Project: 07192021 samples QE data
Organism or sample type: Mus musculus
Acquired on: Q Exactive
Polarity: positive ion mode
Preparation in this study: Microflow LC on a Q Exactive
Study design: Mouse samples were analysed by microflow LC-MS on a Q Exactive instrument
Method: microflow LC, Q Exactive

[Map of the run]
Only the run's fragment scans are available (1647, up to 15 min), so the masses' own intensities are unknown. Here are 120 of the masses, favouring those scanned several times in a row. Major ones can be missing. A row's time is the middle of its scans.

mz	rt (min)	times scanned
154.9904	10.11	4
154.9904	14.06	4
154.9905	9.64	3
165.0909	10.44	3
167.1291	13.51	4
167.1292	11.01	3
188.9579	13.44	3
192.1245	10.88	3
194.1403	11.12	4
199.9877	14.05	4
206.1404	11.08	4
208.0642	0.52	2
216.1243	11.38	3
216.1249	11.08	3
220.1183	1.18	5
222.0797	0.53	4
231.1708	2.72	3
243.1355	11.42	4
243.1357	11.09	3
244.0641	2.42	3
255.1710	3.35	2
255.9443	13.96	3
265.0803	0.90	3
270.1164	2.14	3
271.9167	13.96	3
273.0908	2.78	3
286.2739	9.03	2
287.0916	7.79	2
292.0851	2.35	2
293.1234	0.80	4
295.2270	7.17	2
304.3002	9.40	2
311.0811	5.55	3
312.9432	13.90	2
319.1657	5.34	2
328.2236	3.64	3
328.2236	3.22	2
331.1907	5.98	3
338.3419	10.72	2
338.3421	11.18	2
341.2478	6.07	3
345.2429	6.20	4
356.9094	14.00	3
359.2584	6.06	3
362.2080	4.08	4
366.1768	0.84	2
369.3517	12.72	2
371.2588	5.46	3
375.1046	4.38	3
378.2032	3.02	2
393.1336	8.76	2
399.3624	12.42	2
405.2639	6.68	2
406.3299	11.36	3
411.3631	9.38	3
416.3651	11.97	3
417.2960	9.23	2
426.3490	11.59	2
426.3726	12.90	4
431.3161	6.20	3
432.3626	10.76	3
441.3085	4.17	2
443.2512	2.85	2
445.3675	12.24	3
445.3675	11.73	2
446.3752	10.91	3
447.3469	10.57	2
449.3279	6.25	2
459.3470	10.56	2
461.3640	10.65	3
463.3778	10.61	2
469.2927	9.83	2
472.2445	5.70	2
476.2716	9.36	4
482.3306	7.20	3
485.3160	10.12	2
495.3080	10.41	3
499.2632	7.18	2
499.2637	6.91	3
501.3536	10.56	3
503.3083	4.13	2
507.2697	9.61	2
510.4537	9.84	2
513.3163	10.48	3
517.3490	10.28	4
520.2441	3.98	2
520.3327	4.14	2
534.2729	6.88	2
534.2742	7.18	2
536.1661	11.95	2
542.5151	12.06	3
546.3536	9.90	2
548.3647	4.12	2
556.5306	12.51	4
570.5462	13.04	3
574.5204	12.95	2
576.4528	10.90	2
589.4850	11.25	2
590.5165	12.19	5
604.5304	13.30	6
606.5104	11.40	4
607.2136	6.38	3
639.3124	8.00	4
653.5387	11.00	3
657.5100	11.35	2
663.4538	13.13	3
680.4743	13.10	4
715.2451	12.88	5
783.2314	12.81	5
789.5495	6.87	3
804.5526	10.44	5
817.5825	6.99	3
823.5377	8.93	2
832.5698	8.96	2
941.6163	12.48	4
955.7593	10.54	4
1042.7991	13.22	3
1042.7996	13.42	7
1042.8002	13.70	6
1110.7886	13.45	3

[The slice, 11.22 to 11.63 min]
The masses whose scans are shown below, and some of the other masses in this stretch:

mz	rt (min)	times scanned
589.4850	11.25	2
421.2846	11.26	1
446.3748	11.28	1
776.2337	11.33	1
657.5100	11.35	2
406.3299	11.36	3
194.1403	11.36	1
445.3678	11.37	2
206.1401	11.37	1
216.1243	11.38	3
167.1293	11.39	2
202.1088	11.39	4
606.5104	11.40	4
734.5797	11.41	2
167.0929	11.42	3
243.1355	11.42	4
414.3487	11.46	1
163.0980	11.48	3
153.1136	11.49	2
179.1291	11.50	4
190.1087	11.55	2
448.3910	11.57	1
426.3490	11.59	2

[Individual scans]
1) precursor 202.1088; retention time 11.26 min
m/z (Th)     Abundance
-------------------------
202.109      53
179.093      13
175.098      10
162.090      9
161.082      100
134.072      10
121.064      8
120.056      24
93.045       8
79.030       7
Composition C10H12N5+; not identified further. (p = 0.99)

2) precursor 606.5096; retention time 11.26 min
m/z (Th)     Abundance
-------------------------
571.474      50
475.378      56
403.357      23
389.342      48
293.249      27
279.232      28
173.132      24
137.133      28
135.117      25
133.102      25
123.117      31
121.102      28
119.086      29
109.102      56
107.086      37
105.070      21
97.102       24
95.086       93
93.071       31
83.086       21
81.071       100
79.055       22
Best ion formula, uncertain: C37H68NO5+. (p = 0.71)

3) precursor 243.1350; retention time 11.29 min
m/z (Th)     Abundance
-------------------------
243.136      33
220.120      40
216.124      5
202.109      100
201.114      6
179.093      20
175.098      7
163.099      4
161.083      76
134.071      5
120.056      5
Composition C12H15N6+; not identified further. Another ion of the same compound would help confirm this. (p = 0.97)

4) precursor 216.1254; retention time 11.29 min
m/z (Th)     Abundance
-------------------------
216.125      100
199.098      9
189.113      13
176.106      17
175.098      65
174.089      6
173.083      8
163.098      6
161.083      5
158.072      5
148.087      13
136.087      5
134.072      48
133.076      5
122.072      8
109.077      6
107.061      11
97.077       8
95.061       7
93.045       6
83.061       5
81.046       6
Composition C11H14N5+; not identified further. (p = 1.00)

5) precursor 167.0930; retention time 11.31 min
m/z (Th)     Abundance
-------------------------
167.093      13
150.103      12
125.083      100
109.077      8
Ion C7H11N4O+, likely [M+H]+ of C7H10N4O; structure open. (p = 0.94). Class: Organonitrogen compounds.
Ranked candidates for C7H10N4O [M+H]+:
CC(=O)Nc1nc(C)nc(C)n1 (in silico) 0.06
CC(=O)Nc1nnc(C)c(C)n1 (in silico) 0.05
N-[6-(methylamino)pyrimidin-4-yl]acetamide, CNc1cc(NC(C)=O)ncn1 0.04
none of these 0.85

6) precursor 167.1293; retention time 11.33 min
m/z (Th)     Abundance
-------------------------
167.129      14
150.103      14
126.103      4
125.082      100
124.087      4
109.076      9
Composition C8H15N4+; not identified further. (p = 1.00)

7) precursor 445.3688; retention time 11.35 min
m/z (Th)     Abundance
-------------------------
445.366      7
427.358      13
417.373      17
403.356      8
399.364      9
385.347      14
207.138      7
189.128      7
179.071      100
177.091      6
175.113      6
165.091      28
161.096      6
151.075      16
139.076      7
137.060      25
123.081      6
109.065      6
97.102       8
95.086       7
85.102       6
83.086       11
Composition C29H49O3+; not identified further. (p = 1.00) Class: Prenol lipids.

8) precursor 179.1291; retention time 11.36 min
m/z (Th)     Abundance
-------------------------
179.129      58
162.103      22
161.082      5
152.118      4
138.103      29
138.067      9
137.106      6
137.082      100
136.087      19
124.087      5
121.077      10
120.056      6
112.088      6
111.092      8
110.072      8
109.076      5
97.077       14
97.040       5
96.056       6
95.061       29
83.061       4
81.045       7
Composition C9H15N4+; not identified further. (p = 0.99)

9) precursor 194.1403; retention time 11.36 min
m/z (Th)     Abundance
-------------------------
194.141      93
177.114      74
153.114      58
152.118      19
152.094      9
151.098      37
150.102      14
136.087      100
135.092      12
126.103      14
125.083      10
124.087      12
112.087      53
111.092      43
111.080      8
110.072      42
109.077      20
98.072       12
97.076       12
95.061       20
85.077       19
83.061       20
Composition C9H16N5+; not identified further. (p = 1.00)

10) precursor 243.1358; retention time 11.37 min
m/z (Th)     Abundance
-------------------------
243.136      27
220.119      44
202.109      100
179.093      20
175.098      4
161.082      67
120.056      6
Composition C12H15N6+; not identified further. Another ion of the same compound would help confirm this. (p = 0.97)

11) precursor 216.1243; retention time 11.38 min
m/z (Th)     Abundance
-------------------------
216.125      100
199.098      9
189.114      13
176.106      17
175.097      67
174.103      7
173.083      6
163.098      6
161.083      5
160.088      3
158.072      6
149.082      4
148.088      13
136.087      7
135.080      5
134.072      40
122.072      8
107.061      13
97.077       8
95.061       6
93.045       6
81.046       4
Composition C11H14N5+; not identified further. (p = 1.00)

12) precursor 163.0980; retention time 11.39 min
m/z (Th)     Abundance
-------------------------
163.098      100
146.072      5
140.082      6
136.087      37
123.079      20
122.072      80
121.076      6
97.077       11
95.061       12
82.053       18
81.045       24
Composition C8H11N4+; not identified further. (p = 1.00)

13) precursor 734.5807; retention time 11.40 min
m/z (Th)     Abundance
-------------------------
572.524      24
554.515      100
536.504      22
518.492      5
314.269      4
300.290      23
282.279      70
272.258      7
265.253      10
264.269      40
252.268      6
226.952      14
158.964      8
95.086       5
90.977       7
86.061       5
Ion C40H80NO10+, likely [M+H]+ of C40H79NO10; structure open. (p = 0.99) Class: Sphingolipids.

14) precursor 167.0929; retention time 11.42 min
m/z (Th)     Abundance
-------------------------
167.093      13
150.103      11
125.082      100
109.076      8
Ion C7H11N4O+, likely [M+H]+ of C7H10N4O; structure open. (p = 0.94). Class: Organonitrogen compounds.
Ranked candidates for C7H10N4O [M+H]+:
CC(=O)Nc1nc(C)nc(C)n1 (in silico) 0.06
CC(=O)Nc1nnc(C)c(C)n1 (in silico) 0.05
N-[6-(methylamino)pyrimidin-4-yl]acetamide, CNc1cc(NC(C)=O)ncn1 0.04
none of these 0.85

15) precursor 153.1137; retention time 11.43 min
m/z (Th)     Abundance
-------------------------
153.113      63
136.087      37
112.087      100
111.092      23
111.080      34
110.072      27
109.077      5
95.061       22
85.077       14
Composition C7H13N4+; not identified further. (p = 1.00)

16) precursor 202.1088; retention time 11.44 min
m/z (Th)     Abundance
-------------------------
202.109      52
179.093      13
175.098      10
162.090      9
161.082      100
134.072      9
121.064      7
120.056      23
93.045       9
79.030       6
Composition C10H12N5+; not identified further. (p = 0.99)

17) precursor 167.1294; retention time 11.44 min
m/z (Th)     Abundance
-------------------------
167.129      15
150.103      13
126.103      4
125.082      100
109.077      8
Ion C8H15N4+, likely [M+H]+ of C8H14N4; structure open. (p = 0.89)

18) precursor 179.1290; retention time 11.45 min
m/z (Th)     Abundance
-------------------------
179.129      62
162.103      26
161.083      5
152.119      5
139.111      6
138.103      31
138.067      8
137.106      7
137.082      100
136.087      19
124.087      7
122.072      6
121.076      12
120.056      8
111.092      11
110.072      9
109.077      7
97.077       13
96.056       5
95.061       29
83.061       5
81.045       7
Composition C9H15N4+; not identified further. (p = 0.99)

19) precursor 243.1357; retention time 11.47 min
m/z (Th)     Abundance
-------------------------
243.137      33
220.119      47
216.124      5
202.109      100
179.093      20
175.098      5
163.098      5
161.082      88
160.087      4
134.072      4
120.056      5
Composition C12H15N6+; not identified further. Another ion of the same compound would help confirm this. (p = 0.97)

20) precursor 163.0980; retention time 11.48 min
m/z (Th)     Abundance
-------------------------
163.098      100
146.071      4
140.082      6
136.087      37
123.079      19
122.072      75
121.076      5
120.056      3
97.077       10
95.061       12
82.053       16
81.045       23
Composition C8H11N4+; not identified further. (p = 1.00)

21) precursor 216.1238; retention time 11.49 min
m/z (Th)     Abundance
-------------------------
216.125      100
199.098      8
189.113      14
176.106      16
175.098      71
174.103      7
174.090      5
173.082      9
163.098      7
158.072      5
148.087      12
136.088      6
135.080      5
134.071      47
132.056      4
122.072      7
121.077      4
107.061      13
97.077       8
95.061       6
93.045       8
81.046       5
Composition C11H14N5+; not identified further. (p = 1.00)

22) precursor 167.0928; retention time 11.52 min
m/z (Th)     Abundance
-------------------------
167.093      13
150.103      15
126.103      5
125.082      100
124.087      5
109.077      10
Ion C7H11N4O+, likely [M+H]+ of C7H10N4O; structure open. (p = 0.93). Class: Organonitrogen compounds.
Ranked candidates for C7H10N4O [M+H]+:
CC(=O)Nc1nc(C)nc(C)n1 (in silico) 0.06
CC(=O)Nc1nnc(C)c(C)n1 (in silico) 0.05
N-[6-(methylamino)pyrimidin-4-yl]acetamide, CNc1cc(NC(C)=O)ncn1 0.04
none of these 0.85

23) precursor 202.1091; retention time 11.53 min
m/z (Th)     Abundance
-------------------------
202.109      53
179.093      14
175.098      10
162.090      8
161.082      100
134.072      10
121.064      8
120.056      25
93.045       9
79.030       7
Composition C10H12N5+; not identified further. (p = 0.99)

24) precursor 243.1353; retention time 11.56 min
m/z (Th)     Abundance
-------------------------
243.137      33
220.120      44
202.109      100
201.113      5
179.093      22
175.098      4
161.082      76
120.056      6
Composition C12H15N6+; not identified further. Another ion of the same compound would help confirm this. (p = 0.97)

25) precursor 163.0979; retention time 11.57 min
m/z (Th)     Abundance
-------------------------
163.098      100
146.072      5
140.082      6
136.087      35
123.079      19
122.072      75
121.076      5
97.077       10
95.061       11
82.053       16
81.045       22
Composition C8H11N4+; not identified further. (p = 1.00)

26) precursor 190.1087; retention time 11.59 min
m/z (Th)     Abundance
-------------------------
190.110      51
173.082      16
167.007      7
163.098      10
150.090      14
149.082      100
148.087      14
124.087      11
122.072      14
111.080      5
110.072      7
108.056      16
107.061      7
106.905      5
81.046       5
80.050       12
Composition C9H12N5+; not identified further. (p = 0.99)

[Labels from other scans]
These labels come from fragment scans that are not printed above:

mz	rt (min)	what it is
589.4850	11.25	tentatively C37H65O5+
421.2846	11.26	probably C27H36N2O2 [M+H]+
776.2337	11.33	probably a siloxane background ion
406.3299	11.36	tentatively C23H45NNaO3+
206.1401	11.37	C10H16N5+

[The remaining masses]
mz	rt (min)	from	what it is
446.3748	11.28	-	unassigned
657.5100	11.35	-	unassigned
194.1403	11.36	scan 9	C9H16N5+
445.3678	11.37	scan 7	C29H49O3+
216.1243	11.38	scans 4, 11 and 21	C11H14N5+
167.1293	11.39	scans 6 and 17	probably C8H14N4 [M+H]+
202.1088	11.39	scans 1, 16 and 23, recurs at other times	C10H12N5+ (perhaps background, or a peak's tail)
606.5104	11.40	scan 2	tentatively C37H68NO5+
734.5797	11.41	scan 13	probably C40H79NO10 [M+H]+
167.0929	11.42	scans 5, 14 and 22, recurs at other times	probably C7H10N4O [M+H]+ (perhaps background, or a peak's tail)
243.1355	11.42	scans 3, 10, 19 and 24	probably C12H15N6+
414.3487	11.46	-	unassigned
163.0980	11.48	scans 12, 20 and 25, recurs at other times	C8H11N4+ (perhaps background, or a peak's tail)
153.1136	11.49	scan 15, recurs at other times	C7H13N4+ (perhaps background, or a peak's tail)
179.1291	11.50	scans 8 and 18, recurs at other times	C9H15N4+ (perhaps background, or a peak's tail)
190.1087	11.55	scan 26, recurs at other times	C9H12N5+ (perhaps background, or a peak's tail)
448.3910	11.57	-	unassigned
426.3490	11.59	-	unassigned